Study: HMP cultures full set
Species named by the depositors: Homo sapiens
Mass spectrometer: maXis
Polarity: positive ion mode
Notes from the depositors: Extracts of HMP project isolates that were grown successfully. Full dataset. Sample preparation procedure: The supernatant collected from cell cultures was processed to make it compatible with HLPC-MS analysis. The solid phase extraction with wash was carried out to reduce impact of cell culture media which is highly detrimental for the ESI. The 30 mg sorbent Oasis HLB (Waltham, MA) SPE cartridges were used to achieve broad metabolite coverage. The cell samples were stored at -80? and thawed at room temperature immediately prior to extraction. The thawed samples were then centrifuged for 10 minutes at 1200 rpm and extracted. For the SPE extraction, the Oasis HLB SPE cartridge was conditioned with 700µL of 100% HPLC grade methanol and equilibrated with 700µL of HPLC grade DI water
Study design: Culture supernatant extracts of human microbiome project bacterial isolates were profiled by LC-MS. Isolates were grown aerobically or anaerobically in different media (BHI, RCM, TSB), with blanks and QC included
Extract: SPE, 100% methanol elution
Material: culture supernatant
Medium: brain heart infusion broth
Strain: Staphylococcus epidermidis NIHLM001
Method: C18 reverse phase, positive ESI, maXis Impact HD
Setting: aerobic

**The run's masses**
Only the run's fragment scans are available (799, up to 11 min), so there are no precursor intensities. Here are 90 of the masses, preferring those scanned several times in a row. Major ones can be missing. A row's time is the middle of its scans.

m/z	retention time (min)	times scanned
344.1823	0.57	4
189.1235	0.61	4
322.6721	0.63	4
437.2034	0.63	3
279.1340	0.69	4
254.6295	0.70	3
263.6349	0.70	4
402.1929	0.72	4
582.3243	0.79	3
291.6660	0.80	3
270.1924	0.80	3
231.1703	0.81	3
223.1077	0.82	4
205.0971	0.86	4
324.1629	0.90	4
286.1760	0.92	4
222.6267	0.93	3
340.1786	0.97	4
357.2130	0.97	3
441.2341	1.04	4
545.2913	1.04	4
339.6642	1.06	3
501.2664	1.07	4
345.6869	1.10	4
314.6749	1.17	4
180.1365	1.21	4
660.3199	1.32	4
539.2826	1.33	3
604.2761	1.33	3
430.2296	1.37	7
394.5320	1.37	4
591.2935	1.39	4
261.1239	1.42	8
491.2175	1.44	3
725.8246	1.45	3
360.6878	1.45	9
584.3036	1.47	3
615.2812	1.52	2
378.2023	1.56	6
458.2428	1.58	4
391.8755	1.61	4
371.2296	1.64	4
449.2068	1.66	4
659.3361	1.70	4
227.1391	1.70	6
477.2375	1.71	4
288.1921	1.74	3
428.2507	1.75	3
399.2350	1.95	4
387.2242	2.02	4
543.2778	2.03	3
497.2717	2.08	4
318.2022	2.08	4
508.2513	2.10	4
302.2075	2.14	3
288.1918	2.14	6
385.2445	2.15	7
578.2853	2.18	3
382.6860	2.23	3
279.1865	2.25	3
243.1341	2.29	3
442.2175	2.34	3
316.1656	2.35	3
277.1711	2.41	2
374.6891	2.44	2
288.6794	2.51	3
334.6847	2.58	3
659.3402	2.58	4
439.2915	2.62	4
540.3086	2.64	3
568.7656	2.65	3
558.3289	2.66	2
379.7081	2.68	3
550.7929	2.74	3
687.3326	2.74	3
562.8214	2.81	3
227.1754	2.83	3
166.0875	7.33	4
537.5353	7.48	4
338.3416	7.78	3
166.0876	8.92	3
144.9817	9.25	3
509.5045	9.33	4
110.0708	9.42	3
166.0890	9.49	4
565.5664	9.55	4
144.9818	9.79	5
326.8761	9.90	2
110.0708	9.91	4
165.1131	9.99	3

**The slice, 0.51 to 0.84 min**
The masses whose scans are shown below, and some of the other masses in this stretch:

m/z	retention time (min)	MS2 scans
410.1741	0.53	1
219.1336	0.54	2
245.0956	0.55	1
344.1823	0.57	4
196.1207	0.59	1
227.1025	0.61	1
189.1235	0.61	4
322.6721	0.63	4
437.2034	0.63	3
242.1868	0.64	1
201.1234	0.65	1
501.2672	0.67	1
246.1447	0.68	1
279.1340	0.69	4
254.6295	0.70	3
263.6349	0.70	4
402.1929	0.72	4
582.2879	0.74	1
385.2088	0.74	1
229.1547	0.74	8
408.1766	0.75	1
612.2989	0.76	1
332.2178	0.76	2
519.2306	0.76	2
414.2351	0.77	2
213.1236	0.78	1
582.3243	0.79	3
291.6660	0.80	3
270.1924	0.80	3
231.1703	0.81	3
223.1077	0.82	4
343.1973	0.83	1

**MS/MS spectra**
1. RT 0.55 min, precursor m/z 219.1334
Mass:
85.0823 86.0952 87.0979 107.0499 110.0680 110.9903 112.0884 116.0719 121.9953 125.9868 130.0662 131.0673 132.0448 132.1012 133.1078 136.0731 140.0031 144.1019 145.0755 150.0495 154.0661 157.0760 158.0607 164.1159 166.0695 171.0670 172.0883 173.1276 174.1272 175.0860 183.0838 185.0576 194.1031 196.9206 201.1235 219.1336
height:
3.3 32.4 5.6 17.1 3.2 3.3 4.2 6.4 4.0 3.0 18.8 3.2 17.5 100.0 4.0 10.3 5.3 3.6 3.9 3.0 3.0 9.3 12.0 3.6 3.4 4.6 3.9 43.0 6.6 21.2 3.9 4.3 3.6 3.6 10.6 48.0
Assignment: Tentatively Serylleucine, CC(C)CC(NC(=O)C(N)CO)C(=O)O or a related isomer (C9H18N2O4, [M+H]+). Confidence 0.56.
Fragment ions:
219.1336 C9H19N2O4+ (precursor)
201.1235 C9H17N2O3+ (loss of H2O)
173.1276 C8H17N2O2+ (loss of CH2O2)
132.1012 C6H14NO2+ (loss of C3H5NO2)
107.0499 C7H7O+
86.0952 C5H12N+ (loss of C4H7NO4)

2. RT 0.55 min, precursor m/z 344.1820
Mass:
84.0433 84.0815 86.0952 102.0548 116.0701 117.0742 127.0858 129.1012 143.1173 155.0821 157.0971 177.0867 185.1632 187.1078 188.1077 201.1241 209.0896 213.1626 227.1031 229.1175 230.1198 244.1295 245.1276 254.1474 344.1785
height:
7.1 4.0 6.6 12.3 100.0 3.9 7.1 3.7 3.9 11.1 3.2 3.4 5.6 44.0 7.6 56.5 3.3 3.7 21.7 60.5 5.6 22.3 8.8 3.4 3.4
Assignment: Tentatively Val-Glu-Pro, CC(C)C(N)C(=O)NC(CCC(=O)O)C(=O)N1CCCC1C(=O)O or a related isomer (C15H25N3O6, [M+H]+). Confidence 0.61.
Fragment ions:
344.1785 C15H26N3O6+ (precursor)
245.1276 C14H17N2O2+
244.1295 C10H18N3O4+ (loss of C5H8O2)
229.1175 C10H17N2O4+ (loss of C5H9NO2)
227.1031 C10H15N2O4+ (loss of C5H11NO2)
201.1241 C9H17N2O3+ (loss of C6H9NO3)
188.1077 C12H14NO+
187.1078 C8H15N2O3+ (loss of C7H11NO3)
185.1632 C10H21N2O+ (loss of C5H5NO5)
155.0821 C7H11N2O2+ (loss of C8H15NO4)
127.0858 C6H11N2O+
116.0701 C5H10NO2+
102.0548 C4H8NO2+
86.0952 C5H12N+
84.0815 C5H10N+
84.0433 C4H6NO+

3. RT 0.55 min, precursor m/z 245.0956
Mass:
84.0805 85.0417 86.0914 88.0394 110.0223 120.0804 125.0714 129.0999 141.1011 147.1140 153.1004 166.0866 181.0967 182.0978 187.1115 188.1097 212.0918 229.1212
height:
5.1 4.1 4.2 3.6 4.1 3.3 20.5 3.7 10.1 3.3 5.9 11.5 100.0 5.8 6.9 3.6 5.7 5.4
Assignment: Tentatively Cyclo(L-Pro-OMet), C[S+]([O-])CCC1NC(=O)C2CCCN2C1=O or a related isomer (C10H16N2O3S, [M+H]+). Confidence 0.56.
Fragment ions:
181.0967 C9H13N2O2+ (loss of CH4OS)
166.0866 C9H12NO2+ (loss of CH5NOS)
141.1011 C7H13N2O+ (loss of C3H4O2S)
125.0714 C6H9N2O+ (loss of C4H8O2S)
110.0223 C5H4NO2+ (loss of C5H13NOS)
84.0805 C5H10N+ (loss of C5H7NO3S)

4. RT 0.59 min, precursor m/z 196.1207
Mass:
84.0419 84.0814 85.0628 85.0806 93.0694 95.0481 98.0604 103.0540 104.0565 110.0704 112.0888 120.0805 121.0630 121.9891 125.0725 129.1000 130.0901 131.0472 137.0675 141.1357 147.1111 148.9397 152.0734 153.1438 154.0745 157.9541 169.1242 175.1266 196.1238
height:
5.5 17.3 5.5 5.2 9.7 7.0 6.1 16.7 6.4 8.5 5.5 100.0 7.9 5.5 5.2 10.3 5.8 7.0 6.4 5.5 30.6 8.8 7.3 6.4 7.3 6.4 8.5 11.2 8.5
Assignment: By mass alone: 120.0805 C8H10N+. Possible markers: 120.0805 (phenylalanine immonium). No formula scored well. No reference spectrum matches.

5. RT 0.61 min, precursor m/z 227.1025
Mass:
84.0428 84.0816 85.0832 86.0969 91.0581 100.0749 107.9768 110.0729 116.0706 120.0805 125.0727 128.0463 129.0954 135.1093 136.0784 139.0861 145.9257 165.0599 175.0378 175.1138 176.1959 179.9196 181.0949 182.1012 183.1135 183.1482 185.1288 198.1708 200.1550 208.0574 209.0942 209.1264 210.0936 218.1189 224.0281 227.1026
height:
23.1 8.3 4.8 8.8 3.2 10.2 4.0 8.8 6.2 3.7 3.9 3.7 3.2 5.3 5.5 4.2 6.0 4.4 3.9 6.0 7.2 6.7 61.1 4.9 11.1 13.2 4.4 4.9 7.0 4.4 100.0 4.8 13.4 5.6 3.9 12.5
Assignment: Ion formula C10H15N2O4+; adduct and structure open. Possibly formed in the source.

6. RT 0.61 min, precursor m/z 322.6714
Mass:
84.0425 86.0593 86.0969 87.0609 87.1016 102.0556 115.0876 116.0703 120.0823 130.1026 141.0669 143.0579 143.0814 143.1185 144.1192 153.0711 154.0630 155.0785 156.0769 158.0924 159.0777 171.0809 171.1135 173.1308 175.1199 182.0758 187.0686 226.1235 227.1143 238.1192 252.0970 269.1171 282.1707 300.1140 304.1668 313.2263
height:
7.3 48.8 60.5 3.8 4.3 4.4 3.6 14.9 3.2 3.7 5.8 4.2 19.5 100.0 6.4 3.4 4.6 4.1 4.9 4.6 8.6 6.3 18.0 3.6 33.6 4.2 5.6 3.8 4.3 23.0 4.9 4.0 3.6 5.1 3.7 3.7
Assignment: By mass alone: 116.0703 C5H10NO2+, 86.0969 C5H12N+, 86.0593 C4H8NO+. Possible markers: 86.0969 (leucine or isoleucine immonium). No formula scored well. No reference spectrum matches.

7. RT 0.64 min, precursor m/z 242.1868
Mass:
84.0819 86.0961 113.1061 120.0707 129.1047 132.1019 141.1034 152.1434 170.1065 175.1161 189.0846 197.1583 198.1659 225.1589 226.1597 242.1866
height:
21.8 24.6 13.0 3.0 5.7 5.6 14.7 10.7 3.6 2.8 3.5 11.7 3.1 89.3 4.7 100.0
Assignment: Likely formula C12H23N3O2 ([M+H]+, ion C12H24N3O2+). A better scan would help confirm this. Confidence 0.77.
Fragment ions:
242.1866 C12H24N3O2+ (precursor)
225.1589 C12H21N2O2+ (loss of NH3)
152.1434 C10H18N+ (loss of C2H6N2O2)
132.1019 C6H14NO2+ (loss of C6H10N2)
113.1061 C6H13N2+ (loss of C6H11NO2)
86.0961 C5H12N+ (loss of C7H12N2O2)

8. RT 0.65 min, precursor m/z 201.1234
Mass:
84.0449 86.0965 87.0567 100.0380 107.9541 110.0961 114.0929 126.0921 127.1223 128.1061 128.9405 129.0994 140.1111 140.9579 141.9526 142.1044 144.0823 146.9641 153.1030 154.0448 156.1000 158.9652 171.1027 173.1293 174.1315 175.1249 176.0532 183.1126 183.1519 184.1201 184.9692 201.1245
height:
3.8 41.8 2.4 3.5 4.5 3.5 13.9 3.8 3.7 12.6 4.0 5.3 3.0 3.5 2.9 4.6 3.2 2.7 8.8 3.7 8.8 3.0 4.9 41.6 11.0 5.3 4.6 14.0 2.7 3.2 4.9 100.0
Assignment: Likely formula C9H16N2O3 ([M+H]+, ion C9H17N2O3+). A better scan would help confirm this. Confidence 0.76.
Ranked candidates:
19% CC(C)CC1N=C(O)C(CO)N=C1O as [M+H]+
7% Serylleucine, CC(C)CC(NC(=O)C(N)CO)C(=O)O as [M+H-H2O]+
74% other
Fragment ions:
201.1245 C9H17N2O3+ (precursor)
183.1126 C9H15N2O2+ (loss of H2O)
173.1293 C8H17N2O2+ (loss of CO)
153.1030 C8H13N2O+ (loss of CH4O2)
128.1061 C7H14NO+ (loss of C2H3NO2)
127.1223 C7H15N2+ (loss of C2H2O3)
126.0921 C7H12NO+ (loss of C2H5NO2)
110.0961 C7H12N+ (loss of C2H5NO3)
100.0380 C4H6NO2+ (loss of C5H11NO)
86.0965 C5H12N+ (loss of C4H5NO3)
84.0449 C4H6NO+ (loss of C5H11NO2)

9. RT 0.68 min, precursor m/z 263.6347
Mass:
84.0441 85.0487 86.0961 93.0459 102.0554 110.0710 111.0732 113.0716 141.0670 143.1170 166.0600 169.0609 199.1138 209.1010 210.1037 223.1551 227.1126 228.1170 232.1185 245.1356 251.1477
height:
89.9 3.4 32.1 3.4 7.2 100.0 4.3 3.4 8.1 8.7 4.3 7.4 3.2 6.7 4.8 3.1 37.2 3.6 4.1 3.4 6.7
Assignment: No formula scored well. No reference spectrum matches.

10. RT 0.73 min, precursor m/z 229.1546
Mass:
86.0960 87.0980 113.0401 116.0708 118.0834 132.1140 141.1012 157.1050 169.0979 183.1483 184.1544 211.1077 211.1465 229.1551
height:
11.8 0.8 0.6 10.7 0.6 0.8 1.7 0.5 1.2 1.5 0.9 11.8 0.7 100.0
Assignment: Likely formula C11H20N2O3 ([M+H]+, ion C11H21N2O3+). Confidence 0.95. Class: Carboxylic acids and derivatives.
Fragment ions:
229.1551 C11H21N2O3+ (precursor)
183.1483 C10H19N2O+ (loss of CH2O2)
169.0979 C8H13N2O2+ (loss of C3H8O)
141.1012 C7H13N2O+ (loss of C4H8O2)
116.0708 C5H10NO2+ (loss of C6H11NO)
86.0960 C5H12N+ (loss of C6H9NO3)

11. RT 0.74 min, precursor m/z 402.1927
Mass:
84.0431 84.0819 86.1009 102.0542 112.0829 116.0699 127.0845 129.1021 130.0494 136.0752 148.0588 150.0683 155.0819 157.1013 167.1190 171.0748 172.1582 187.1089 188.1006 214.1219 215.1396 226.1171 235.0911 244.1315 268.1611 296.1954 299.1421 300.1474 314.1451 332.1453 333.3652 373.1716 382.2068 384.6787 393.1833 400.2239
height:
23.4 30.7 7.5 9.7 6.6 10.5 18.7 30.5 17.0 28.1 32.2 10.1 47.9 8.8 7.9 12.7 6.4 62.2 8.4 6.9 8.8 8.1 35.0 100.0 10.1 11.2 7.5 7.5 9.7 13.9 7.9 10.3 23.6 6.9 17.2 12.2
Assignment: By mass alone: 157.1013 C12H13+, 130.0494 C5H8NO3+, 116.0699 C5H10NO2+, 102.0542 C4H8NO2+. No formula scored well. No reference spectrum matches.

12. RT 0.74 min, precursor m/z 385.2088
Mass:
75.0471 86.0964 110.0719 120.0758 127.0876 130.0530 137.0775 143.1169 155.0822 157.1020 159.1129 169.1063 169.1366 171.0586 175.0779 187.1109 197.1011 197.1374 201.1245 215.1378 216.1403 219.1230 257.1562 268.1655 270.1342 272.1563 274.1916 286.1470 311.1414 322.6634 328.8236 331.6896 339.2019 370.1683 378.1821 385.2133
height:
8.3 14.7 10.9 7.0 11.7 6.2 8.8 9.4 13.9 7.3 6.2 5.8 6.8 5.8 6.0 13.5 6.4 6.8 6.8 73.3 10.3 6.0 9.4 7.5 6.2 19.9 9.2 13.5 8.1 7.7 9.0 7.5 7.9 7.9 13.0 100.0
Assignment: Mass differences fit CH2O2 to 339.2019. By mass alone: 157.1020 C12H13+, 86.0964 C5H12N+. Possible markers: 86.0964 (leucine or isoleucine immonium). No formula scored well. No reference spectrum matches.

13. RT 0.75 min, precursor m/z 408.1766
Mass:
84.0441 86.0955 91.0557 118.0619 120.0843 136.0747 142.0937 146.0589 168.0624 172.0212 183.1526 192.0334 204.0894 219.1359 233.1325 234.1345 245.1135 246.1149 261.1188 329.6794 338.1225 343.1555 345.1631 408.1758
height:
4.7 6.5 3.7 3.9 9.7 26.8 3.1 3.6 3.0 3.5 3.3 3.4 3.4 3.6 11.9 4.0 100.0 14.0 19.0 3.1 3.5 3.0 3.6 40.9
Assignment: Likely formula C19H25N3O7 ([M+H]+, ion C19H26N3O7+). Confidence 0.85.
Ranked candidates for C19H25N3O7 [M+H]+:
15% Tyr-Pro-Glu, NC(Cc1ccc(O)cc1)C(=O)N1CCCC1C(=O)NC(CCC(=O)O)C(=O)O
85% other
Fragment ions:
408.1758 C19H26N3O7+ (precursor)
245.1135 C10H17N2O5+ (loss of C9H9NO2)
233.1325 C18H17+
136.0747 C8H10NO+
86.0955 C5H12N+
84.0441 C4H6NO+

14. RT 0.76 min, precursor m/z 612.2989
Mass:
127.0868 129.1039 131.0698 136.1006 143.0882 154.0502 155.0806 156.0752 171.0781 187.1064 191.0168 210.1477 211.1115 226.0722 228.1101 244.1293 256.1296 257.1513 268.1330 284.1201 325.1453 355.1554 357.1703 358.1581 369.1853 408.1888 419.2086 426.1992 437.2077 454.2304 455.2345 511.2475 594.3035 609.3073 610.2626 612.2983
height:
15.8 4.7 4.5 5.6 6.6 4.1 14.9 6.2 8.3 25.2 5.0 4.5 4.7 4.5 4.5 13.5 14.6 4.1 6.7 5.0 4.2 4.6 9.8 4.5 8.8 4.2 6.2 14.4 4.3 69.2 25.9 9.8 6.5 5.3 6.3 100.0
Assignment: By mass alone: 154.0502 C7H8NO3+. No formula scored well. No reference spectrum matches.

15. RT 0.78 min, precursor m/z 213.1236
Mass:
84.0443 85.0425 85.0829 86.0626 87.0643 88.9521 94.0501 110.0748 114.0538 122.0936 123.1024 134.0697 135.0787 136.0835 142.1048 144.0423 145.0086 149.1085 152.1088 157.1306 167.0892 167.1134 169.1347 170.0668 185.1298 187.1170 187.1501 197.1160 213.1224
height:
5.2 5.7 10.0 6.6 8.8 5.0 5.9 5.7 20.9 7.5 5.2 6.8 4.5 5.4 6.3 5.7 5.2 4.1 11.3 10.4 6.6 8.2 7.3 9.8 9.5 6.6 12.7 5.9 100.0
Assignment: Likely formula C10H16N2O3 ([M+H]+, ion C10H17N2O3+).

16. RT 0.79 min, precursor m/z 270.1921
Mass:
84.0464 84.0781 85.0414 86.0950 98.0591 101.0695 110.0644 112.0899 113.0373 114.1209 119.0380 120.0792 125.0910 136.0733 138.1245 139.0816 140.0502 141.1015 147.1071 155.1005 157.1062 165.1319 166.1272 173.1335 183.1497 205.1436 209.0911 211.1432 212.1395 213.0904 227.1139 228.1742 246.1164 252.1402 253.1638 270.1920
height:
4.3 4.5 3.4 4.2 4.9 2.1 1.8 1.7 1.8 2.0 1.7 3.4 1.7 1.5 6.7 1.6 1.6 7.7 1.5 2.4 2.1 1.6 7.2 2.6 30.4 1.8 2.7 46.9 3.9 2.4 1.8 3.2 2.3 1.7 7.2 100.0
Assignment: Ion formula probably C12H24N5O2+. Confidence 0.61.
Ranked candidates for C12H23N5O2 [M+H]+:
38% cyclo(L-Leu-Arg), CC(C)CC1NC(=O)C(CCCNC(=N)N)NC1=O
3% CCC(C)C1NC(=O)C(CCCNC(=N)N)NC1=O (in silico)
59% other
Fragment ions:
270.1920 C12H24N5O2+ (precursor)
253.1638 C12H21N4O2+ (loss of NH3)
212.1395 C10H18N3O2+ (loss of C2H6N2)
211.1432 C11H19N2O2+ (loss of CH5N3)
183.1497 C10H19N2O+ (loss of C2H5N3O)
141.1015 C7H13N2O+ (loss of C5H11N3O)
98.0591 C5H8NO+ (loss of C7H16N4O)
86.0950 C5H12N+ (loss of C7H12N4O2)

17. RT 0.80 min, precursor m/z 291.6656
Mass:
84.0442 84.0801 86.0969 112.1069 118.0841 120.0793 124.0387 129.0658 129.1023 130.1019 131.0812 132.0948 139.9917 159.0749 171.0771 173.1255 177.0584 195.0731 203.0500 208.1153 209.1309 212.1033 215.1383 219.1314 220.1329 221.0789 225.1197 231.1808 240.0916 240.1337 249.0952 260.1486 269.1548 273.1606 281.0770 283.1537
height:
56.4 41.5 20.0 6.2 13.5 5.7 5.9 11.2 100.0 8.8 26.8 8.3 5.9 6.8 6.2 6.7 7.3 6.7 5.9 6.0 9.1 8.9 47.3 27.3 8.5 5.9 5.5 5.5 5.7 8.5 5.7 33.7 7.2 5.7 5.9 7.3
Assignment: By mass alone: 86.0969 C5H12N+, 84.0801 C5H10N+, 84.0442 C4H6NO+. Possible markers: 86.0969 (leucine or isoleucine immonium), 84.0801 (lysine or pipecolate immonium), 84.0442 (glutamate or glutamine fragment). No formula scored well. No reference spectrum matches.

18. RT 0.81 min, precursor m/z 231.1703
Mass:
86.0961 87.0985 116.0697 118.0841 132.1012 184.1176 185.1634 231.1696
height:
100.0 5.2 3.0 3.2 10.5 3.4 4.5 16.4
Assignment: Likely formula C11H22N2O3 ([M+H]+, ion C11H23N2O3+). Confidence 0.98.
Fragment ions:
231.1696 C11H23N2O3+ (precursor)
185.1634 C10H21N2O+ (loss of CH2O2)
132.1012 C6H14NO2+ (loss of C5H9NO)
86.0961 C5H12N+ (loss of C6H11NO3)

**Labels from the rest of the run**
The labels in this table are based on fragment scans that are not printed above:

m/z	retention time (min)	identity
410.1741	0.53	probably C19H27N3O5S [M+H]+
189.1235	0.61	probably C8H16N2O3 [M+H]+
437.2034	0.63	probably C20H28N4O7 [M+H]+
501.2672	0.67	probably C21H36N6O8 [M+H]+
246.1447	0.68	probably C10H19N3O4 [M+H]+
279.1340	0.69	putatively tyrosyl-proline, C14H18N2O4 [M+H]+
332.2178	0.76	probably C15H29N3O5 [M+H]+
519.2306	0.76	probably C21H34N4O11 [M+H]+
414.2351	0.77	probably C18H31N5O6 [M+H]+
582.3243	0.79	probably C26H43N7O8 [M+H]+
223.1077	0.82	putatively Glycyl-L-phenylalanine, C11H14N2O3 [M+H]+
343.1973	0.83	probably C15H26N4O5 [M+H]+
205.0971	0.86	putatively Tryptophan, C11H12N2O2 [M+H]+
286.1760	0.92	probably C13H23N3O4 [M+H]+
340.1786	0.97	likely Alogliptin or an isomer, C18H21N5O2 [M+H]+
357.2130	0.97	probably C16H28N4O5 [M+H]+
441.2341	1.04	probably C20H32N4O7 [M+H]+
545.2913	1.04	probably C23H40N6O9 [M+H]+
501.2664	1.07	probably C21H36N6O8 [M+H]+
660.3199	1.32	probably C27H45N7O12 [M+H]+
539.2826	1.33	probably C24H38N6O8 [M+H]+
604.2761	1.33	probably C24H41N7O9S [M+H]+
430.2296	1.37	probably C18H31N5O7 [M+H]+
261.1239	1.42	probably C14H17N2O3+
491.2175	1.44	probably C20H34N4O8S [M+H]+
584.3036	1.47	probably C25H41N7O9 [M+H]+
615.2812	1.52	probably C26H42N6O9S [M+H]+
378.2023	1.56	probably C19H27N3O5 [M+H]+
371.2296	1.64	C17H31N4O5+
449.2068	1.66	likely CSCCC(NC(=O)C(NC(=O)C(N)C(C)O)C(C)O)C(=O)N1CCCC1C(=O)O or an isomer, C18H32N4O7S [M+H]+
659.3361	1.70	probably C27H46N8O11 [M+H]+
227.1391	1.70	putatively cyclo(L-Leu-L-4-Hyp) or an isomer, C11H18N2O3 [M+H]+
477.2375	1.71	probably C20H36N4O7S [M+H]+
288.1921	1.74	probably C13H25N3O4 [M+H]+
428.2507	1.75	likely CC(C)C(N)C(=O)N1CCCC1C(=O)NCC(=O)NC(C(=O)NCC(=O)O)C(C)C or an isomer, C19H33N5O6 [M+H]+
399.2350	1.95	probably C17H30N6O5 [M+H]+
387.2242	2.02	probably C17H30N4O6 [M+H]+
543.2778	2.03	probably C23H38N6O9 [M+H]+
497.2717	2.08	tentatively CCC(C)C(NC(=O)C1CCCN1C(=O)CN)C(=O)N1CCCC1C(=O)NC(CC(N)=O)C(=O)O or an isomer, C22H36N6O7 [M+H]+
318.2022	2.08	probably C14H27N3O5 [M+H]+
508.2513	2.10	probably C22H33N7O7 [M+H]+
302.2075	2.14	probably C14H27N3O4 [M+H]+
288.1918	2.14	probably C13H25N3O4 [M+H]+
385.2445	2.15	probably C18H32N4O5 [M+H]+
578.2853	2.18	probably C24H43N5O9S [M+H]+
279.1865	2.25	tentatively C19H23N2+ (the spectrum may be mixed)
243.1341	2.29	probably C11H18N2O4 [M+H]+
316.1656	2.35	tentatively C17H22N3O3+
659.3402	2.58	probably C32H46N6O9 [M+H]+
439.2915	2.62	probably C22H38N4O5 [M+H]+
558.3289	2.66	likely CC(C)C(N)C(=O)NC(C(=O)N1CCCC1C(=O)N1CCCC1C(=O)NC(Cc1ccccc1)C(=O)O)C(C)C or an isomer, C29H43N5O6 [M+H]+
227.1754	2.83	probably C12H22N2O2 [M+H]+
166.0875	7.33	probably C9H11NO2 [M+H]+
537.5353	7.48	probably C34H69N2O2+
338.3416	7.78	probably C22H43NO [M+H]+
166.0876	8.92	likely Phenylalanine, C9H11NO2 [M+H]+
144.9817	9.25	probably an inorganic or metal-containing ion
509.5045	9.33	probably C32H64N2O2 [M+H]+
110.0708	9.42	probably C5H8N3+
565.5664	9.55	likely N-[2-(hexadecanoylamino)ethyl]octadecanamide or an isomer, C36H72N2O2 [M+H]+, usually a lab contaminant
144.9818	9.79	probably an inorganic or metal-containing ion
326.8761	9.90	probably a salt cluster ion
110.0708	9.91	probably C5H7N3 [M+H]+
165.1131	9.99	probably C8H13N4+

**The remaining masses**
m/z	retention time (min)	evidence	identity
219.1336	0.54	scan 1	tentatively Serylleucine or an isomer, C9H18N2O4 [M+H]+
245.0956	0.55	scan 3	tentatively Cyclo(L-Pro-OMet) or an isomer, C10H16N2O3S [M+H]+
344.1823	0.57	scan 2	tentatively Val-Glu-Pro or an isomer, C15H25N3O6 [M+H]+
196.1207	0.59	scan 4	not assigned
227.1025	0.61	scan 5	probably C10H15N2O4+
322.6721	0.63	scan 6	not assigned
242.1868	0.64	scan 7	probably C12H23N3O2 [M+H]+
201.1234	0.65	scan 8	probably C9H16N2O3 [M+H]+
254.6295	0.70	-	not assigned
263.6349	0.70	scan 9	not assigned
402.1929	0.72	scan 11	not assigned
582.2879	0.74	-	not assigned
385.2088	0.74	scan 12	not assigned
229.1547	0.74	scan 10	probably C11H20N2O3 [M+H]+
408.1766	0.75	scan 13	probably C19H25N3O7 [M+H]+
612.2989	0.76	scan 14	not assigned
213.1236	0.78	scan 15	probably C10H16N2O3 [M+H]+
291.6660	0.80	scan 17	not assigned
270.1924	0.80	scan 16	tentatively C12H24N5O2+
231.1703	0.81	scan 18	probably C11H22N2O3 [M+H]+
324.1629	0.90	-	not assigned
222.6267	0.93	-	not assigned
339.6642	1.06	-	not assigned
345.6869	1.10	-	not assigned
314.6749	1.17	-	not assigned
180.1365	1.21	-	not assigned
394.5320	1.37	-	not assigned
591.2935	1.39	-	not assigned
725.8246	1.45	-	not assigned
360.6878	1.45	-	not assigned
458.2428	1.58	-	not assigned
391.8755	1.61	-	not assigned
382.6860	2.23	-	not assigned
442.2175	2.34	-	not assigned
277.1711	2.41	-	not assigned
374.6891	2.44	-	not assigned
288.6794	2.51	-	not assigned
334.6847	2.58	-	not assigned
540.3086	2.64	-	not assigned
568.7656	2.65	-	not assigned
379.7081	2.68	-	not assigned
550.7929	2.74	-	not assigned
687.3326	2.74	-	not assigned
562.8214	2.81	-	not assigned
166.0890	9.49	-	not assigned